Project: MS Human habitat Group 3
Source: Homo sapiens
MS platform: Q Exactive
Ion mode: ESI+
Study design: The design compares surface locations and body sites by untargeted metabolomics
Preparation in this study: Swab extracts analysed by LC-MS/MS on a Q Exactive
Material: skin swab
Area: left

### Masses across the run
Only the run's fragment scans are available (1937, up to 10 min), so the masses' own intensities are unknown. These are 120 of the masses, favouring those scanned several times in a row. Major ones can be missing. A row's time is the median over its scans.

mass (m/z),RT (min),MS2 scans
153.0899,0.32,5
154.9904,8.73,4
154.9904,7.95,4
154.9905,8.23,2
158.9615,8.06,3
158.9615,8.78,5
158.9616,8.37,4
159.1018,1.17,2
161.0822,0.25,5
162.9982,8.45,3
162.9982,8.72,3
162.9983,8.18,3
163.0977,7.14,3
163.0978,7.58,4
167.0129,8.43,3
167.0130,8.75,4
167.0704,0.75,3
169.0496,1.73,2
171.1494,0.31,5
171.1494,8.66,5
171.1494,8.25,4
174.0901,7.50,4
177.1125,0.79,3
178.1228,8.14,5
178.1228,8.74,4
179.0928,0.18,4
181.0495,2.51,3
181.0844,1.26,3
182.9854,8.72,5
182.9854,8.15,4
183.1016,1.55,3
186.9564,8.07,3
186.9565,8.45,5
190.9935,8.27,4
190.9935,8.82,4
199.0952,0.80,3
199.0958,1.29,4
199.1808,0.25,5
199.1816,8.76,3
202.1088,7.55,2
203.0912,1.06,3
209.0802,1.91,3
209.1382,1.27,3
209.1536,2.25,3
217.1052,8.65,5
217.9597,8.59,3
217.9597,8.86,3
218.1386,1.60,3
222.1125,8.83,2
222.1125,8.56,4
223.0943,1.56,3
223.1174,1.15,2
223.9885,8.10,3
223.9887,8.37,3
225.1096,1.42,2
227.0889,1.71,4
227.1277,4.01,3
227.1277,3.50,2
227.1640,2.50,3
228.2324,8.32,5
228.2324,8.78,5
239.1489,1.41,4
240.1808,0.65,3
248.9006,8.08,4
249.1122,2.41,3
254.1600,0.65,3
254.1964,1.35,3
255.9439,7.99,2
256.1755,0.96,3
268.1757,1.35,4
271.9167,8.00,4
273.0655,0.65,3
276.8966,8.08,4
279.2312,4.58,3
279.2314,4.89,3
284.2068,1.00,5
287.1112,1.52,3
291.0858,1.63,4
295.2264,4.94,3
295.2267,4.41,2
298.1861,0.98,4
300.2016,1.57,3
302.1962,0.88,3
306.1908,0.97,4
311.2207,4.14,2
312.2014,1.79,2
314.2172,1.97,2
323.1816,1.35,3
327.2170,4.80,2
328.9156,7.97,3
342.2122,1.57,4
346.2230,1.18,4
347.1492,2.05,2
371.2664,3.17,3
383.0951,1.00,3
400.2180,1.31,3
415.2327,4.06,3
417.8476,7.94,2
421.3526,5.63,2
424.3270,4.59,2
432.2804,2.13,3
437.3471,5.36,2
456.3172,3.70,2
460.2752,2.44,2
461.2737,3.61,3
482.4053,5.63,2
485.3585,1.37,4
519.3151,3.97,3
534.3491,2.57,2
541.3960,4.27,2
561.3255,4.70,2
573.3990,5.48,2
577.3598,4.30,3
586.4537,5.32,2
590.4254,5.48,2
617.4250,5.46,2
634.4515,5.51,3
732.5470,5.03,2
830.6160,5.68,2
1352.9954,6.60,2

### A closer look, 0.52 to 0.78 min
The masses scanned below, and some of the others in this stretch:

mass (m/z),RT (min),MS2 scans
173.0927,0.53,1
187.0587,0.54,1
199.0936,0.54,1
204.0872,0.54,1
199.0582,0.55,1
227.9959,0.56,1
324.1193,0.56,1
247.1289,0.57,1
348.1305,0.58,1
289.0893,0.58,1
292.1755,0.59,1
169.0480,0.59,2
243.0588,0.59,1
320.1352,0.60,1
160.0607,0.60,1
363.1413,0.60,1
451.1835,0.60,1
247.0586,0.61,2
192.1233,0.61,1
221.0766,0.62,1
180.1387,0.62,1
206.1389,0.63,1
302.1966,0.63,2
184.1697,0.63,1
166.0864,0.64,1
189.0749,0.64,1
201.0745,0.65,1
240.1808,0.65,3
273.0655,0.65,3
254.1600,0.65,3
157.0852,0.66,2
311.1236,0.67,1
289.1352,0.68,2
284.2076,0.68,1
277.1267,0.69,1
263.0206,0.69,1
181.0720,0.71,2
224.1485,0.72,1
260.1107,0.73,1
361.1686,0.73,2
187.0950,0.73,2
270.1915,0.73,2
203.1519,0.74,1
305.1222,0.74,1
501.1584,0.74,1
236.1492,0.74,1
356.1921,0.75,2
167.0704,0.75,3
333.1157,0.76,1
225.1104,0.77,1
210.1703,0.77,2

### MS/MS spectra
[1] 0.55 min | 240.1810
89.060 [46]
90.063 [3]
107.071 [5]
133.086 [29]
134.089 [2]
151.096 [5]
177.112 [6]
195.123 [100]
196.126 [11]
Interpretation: [M+NH4]+ of C10H22O5, probably 3,6,9,12-Tetraoxatetradecan-1-ol, CCOCCOCCOCCOCCO. Confidence 0.73.
Peak formulas, by exact mass: 89.060 = C4H9O2+; 107.071 = C4H11O3+; 151.096 = C6H15O4+ (C4H11NO lost); 195.123 = C8H19O5+ (C2H7N lost)
Structure candidates for C10H22O5 [M+NH4]+, most likely first: 3,6,9,12-Tetraoxatetradecan-1-ol, CCOCCOCCOCCOCCO (73%); something else (27%)

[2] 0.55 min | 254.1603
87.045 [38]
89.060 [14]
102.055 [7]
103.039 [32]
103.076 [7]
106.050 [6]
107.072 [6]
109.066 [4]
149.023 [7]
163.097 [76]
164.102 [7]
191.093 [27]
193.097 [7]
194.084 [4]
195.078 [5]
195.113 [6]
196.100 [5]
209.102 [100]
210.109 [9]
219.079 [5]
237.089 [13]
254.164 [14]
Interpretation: Likely formula C10H20O6 ([M+NH4]+, ion C10H24NO6+). Confidence 0.77.
Peak formulas, by exact mass: 87.045 = C4H7O2+; 89.060 = C4H9O2+; 103.039 = C4H7O3+; 103.076 = C5H11O2+; 163.097 = C7H15O4+ (C3H9NO2 lost); 191.093 = C8H15O5+; 209.102 = C8H17O6+ (C2H7N lost)

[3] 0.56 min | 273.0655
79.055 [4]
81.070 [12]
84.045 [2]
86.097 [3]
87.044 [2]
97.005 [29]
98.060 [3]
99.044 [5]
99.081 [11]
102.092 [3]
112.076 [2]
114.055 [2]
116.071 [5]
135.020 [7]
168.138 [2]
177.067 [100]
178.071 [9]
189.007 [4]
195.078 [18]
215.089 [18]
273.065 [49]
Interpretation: Fragments with one fitting formula: 116.071 C5H10NO2+, 99.081 C6H11O+, 81.070 C6H9+. No formula scored well. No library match.

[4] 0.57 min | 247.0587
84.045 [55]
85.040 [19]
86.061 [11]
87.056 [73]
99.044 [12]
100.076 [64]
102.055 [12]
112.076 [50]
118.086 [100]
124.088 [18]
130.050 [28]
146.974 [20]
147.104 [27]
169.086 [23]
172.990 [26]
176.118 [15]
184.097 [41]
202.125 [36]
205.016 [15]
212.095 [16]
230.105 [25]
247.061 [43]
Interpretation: Fragments with one fitting formula: 130.050 C5H8NO3+, 118.086 C5H12NO2+, 112.076 C6H10NO+, 102.055 C4H8NO2+, 100.076 C5H10NO+, 99.044 C5H7O2+, 87.056 C3H7N2O+, 86.061 C4H8NO+, 85.040 C3H5N2O+, 84.045 C4H6NO+. No formula scored well. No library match.

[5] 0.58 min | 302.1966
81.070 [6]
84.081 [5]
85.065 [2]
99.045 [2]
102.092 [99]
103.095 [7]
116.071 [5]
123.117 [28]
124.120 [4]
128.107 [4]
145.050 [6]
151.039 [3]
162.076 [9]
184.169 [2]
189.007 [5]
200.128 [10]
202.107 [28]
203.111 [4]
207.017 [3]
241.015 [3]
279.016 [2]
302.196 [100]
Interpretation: Tentatively CC1(C)CC(OC(=O)CCC(=O)O)CC(C)(C)N1CCO or a related isomer (C15H27NO5, [M+H]+). Confidence 0.50.
Peak formulas, by exact mass: 81.070 = C6H9+; 84.081 = C5H10N+; 102.092 = C5H12NO+; 116.071 = C5H10NO2+; 123.117 = C9H15+; 128.107 = C7H14NO+; 145.050 = C6H9O4+; 162.076 = C6H12NO4+; 200.128 = C10H18NO3+; 202.107 = C9H16NO4+; 302.196 = C15H28NO5+ precursor

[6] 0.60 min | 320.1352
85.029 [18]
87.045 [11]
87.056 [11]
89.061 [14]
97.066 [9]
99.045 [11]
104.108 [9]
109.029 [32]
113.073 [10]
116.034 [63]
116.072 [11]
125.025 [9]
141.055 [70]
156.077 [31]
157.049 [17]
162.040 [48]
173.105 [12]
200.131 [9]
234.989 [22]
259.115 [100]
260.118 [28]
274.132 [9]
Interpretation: Best ion formula, uncertain: C13H22NO8+. A better scan would help confirm this. Confidence 0.85.
Peak formulas, by exact mass: 85.029 = C4H5O2+; 109.029 = C6H5O2+; 141.055 = C7H9O3+; 157.049 = C7H9O4+; 162.040 = C5H8NO5+

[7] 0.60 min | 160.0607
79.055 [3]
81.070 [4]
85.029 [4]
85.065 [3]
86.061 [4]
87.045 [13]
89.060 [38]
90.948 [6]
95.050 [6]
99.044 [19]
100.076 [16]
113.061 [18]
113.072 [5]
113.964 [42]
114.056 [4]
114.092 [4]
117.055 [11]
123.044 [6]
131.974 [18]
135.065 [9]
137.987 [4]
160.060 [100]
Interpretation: Best ion formula, uncertain: C6H10NO4+. The call may need more than this one scan.

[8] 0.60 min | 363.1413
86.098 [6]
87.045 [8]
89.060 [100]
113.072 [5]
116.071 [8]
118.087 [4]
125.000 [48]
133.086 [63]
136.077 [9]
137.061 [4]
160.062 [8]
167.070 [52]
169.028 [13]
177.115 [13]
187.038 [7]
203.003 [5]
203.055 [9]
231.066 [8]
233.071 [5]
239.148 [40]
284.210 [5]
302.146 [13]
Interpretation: Likely formula C12H27O10P ([M+H]+, ion C12H28O10P+). Confidence 0.80.
Peak formulas, by exact mass: 89.060 = C4H9O2+; 125.000 = C2H6O4P+; 137.061 = C8H9O2+; 167.070 = C9H11O3+; 187.038 = C11H7O3+; 239.148 = C10H23O6+
Structure candidates for C12H27O10P [M+H]+, most likely first: hexaethylene glycol monophosphate, O=P(O)(O)OCCOCCOCCOCCOCCOCCO (45%); bis[2-[2-(2-hydroxyethoxy)ethoxy]ethyl] hydrogen phosphate, O=P(O)(OCCOCCOCCO)OCCOCCOCCO (4%); something else (51%)

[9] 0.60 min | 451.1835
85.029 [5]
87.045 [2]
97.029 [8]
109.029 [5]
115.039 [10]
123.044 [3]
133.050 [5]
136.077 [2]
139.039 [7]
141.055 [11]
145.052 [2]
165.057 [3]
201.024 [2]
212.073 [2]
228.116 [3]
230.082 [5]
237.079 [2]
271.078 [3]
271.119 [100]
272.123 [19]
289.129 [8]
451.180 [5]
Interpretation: Fragments with one fitting formula: 141.055 C7H9O3+, 139.039 C7H7O3+, 115.039 C5H7O3+, 97.029 C5H5O2+, 85.029 C4H5O2+. No formula scored well. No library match.

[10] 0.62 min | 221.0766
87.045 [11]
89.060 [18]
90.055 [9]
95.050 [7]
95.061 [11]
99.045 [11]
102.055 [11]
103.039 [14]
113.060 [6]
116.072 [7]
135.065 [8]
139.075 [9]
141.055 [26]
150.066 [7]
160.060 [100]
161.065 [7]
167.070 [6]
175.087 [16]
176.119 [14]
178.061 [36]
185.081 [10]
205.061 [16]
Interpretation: Fragments with one fitting formula: 141.055 C7H9O3+, 103.039 C4H7O3+, 102.055 C4H8NO2+, 95.061 C5H7N2+, 95.050 C6H7O+, 90.055 C3H8NO2+, 89.060 C4H9O2+, 87.045 C4H7O2+. No formula scored well. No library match.

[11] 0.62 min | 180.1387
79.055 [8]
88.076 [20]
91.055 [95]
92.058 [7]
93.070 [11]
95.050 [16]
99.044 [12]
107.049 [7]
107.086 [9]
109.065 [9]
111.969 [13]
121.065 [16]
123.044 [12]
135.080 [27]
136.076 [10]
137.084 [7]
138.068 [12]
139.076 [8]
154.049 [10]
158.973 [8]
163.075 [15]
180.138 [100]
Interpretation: Best ion formula, uncertain: C11H18NO+. Confidence 0.78.
Peak formulas, by exact mass: 79.055 = C6H7+; 88.076 = C4H10NO+ (C7H8 lost); 91.055 = C7H7+ (C4H11NO lost); 93.070 = C7H9+ (C4H9NO lost); 95.050 = C6H7O+ (C5H11N lost); 107.049 = C7H7O+ (C4H11N lost); 107.086 = C8H11+ (C3H7NO lost); 109.065 = C7H9O+ (C4H9N lost); 121.065 = C8H9O+ (C3H9N lost); 135.080 = C9H11O+ (C2H7N lost); 136.076 = C8H10NO+ (C3H8 lost); 180.138 = C11H18NO+ precursor

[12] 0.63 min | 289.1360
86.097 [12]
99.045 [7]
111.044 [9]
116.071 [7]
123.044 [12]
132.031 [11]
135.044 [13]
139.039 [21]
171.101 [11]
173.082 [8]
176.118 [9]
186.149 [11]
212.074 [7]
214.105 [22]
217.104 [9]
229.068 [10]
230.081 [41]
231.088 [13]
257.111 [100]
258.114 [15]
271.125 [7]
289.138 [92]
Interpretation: Precursor loses CH4O to 257.111, C2H5NO2 to 214.105. Fragments with one fitting formula: 116.071 C5H10NO2+, 86.097 C5H12N+. No formula scored well. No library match.

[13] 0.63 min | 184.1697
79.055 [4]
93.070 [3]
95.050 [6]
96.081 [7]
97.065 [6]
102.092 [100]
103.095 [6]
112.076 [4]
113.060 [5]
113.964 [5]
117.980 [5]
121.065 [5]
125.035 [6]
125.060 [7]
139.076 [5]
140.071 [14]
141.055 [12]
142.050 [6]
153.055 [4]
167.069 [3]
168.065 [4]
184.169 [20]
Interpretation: Likely formula C11H21NO ([M+H]+, ion C11H22NO+). Confidence 0.74.
Peak formulas, by exact mass: 79.055 = C6H7+; 95.050 = C6H7O+; 96.081 = C6H10N+ (C5H12O lost); 97.065 = C6H9O+ (C5H13N lost); 102.092 = C5H12NO+ (C6H10 lost); 184.169 = C11H22NO+ precursor

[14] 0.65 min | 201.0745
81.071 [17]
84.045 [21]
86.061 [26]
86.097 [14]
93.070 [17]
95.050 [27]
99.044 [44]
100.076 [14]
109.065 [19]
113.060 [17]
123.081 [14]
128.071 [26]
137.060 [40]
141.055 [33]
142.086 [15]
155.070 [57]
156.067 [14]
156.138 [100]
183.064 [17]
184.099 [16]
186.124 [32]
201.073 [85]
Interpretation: Precursor loses H2O to 183.064, CH2O2 to 155.070, CH2O2 + H2O to 137.060. Fragments with one fitting formula: 155.070 C8H11O3+, 141.055 C7H9O3+, 128.071 C6H10NO2+, 123.081 C8H11O+, 113.060 C6H9O2+, 109.065 C7H9O+, 99.044 C5H7O2+, 95.050 C6H7O+, 93.070 C7H9+, 84.045 C4H6NO+, 81.071 C6H9+. No formula scored well. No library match.

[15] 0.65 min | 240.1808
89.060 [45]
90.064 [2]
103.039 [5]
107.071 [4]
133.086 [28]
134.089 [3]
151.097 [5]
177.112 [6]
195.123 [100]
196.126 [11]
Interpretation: [M+NH4]+ of C10H22O5, probably 3,6,9,12-Tetraoxatetradecan-1-ol, CCOCCOCCOCCOCCO. Confidence 0.73.
Peak formulas, by exact mass: 89.060 = C4H9O2+; 103.039 = C4H7O3+; 107.071 = C4H11O3+; 151.097 = C6H15O4+ (C4H11NO lost); 195.123 = C8H19O5+ (C2H7N lost)
Structure candidates for C10H22O5 [M+NH4]+, most likely first: 3,6,9,12-Tetraoxatetradecan-1-ol, CCOCCOCCOCCOCCO (73%); something else (27%)

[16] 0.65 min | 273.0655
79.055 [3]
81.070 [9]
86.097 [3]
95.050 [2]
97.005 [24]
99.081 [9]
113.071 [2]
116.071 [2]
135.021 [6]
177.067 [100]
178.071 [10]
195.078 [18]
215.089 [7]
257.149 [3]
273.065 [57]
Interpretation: Fragments with one fitting formula: 99.081 C6H11O+, 81.070 C6H9+. Tentative formulas, best first: C14H15ClNaO2+ 0.09. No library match.

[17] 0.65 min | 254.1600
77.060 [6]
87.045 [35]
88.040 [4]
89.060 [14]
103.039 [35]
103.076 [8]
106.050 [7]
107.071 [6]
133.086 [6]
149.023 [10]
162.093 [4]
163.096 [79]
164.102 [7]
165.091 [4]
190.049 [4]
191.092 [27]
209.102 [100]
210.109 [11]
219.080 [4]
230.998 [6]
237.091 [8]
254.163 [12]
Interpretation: Likely formula C10H20O6 ([M+NH4]+, ion C10H24NO6+). Confidence 0.79.
Peak formulas, by exact mass: 77.060 = C3H9O2+; 87.045 = C4H7O2+; 89.060 = C4H9O2+; 103.039 = C4H7O3+; 103.076 = C5H11O2+; 107.071 = C4H11O3+; 163.096 = C7H15O4+ (C3H9NO2 lost); 165.091 = C10H13O2+; 191.092 = C8H15O5+; 209.102 = C8H17O6+ (C2H7N lost); 254.163 = C10H24NO6+ precursor

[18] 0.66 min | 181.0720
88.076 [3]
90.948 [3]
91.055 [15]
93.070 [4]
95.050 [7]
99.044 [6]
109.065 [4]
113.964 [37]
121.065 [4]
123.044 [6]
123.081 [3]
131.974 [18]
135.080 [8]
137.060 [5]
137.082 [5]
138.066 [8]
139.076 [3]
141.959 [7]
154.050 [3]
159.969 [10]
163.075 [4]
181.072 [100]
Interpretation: Best ion formula, uncertain: C7H9N4O2+.

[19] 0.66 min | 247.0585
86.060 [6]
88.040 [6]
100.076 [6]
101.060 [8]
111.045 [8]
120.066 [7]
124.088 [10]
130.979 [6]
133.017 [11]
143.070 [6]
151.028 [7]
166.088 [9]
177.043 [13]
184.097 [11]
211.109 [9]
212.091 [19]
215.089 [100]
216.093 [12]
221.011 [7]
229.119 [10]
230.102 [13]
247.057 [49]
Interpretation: Fragments with one fitting formula: 143.070 C7H11O3+, 120.066 C4H10NO3+, 111.045 C6H7O2+, 101.060 C5H9O2+, 100.076 C5H10NO+, 88.040 C3H6NO2+, 86.060 C4H8NO+. No formula scored well. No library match.

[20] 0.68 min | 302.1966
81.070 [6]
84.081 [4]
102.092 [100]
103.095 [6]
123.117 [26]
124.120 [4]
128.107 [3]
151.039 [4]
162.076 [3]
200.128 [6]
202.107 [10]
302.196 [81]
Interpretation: [M+H]+ of C15H27NO5; best candidate, uncertain: CC1(C)CC(OC(=O)CCC(=O)O)CC(C)(C)N1CCO. Confidence 0.64.
Peak formulas, by exact mass: 81.070 = C6H9+; 102.092 = C5H12NO+; 123.117 = C9H15+; 200.128 = C10H18NO3+; 202.107 = C9H16NO4+; 302.196 = C15H28NO5+ precursor
Structure candidates for C15H27NO5 [M+H]+, most likely first: CC1(C)CC(OC(=O)CCC(=O)O)CC(C)(C)N1CCO (64%); CC1(C)CC(O)CC(C)(C)N1CCOC(=O)CCC(=O)O (5%); CCON1C(C)(C)CC(OC(=O)CCC(=O)O)CC1(C)C (4%); CC(O)N1C(C)(C)CC(OC(=O)CCC(=O)O)CC1(C)C (3%); something else (24%)

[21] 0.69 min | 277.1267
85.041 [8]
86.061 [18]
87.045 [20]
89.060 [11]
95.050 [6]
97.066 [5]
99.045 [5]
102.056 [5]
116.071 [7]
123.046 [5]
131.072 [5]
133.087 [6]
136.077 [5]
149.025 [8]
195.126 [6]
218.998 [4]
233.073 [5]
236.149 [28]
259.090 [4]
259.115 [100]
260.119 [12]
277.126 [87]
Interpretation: Fragments with one fitting formula: 116.071 C5H10NO2+, 89.060 C4H9O2+, 87.045 C4H7O2+, 86.061 C4H8NO+. No formula scored well. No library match.

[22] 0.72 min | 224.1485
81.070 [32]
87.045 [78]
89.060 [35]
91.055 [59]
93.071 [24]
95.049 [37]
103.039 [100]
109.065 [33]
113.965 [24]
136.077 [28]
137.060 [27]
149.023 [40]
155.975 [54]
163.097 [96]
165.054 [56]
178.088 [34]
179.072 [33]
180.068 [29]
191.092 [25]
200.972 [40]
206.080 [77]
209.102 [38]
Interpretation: Best ion formula, uncertain: C9H22NO5+. Another ion of the same compound would help confirm this.

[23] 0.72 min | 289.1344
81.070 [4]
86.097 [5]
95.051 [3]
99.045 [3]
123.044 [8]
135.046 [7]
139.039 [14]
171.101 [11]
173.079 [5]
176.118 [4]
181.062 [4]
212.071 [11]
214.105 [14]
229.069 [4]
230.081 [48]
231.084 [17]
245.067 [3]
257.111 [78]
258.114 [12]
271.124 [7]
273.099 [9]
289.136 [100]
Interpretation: Fragments with one fitting formula: 86.097 C5H12N+, 81.070 C6H9+. No formula scored well. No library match.

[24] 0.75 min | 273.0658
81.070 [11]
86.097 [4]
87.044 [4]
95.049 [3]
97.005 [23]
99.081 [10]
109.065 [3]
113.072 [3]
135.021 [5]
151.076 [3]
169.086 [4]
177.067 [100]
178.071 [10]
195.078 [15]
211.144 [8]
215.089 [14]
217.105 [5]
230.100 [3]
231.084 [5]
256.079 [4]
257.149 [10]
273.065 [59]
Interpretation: Fragments with one fitting formula: 99.081 C6H11O+, 81.070 C6H9+. No formula scored well. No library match.

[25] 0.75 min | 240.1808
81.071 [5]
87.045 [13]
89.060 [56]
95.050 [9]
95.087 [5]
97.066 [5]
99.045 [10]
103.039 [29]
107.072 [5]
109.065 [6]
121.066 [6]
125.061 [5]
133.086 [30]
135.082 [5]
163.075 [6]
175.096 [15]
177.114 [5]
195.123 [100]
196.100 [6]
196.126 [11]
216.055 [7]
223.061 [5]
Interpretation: [M+NH4]+ of C10H22O5, probably 3,6,9,12-Tetraoxatetradecan-1-ol, CCOCCOCCOCCOCCO. A better scan would help confirm this. Confidence 0.72.
Peak formulas, by exact mass: 87.045 = C4H7O2+; 89.060 = C4H9O2+; 95.050 = C6H7O+; 99.045 = C5H7O2+; 103.039 = C4H7O3+; 109.065 = C7H9O+; 195.123 = C8H19O5+ (C2H7N lost)
Structure candidates for C10H22O5 [M+NH4]+, most likely first: 3,6,9,12-Tetraoxatetradecan-1-ol, CCOCCOCCOCCOCCO (72%); something else (28%)

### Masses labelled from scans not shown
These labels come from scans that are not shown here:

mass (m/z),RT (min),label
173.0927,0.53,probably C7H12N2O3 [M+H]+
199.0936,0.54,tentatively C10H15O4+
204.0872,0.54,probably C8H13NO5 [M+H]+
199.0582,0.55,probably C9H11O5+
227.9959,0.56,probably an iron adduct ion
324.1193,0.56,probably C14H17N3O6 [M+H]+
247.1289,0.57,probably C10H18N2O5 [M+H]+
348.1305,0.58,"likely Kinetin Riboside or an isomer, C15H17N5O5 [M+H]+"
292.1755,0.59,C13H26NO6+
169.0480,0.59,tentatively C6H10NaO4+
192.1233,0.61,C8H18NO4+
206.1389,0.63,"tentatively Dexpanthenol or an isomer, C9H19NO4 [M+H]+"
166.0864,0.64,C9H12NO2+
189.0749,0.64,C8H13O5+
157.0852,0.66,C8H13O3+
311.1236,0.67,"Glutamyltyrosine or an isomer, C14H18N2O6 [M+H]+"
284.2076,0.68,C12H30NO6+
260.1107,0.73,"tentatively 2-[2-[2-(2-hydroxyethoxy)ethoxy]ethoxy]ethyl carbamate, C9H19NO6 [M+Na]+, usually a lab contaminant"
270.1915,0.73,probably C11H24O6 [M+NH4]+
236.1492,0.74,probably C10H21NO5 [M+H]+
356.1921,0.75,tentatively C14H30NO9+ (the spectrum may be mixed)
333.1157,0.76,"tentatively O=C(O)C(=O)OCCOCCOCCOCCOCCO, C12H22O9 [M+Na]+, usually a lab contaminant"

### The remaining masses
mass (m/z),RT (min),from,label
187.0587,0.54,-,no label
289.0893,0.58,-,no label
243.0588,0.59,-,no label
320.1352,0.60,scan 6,tentatively C13H22NO8+
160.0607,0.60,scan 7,tentatively C6H10NO4+
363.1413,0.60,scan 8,probably C12H27O10P [M+H]+
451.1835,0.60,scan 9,no label
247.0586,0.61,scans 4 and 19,no label
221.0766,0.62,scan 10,no label
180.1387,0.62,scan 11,tentatively C11H18NO+
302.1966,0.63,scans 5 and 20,"tentatively CC1(C)CC(OC(=O)CCC(=O)O)CC(C)(C)N1CCO or an isomer, C15H27NO5 [M+H]+, usually a lab contaminant"
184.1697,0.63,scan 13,probably C11H21NO [M+H]+
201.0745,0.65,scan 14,no label
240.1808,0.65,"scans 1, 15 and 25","likely 3,6,9,12-Tetraoxatetradecan-1-ol, C10H22O5 [M+NH4]+, usually a lab contaminant"
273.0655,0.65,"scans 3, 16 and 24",no label
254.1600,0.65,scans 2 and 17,probably C10H20O6 [M+NH4]+
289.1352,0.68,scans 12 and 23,no label
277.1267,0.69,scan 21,no label
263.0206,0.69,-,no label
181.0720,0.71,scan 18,tentatively C7H9N4O2+
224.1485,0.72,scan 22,tentatively C9H22NO5+
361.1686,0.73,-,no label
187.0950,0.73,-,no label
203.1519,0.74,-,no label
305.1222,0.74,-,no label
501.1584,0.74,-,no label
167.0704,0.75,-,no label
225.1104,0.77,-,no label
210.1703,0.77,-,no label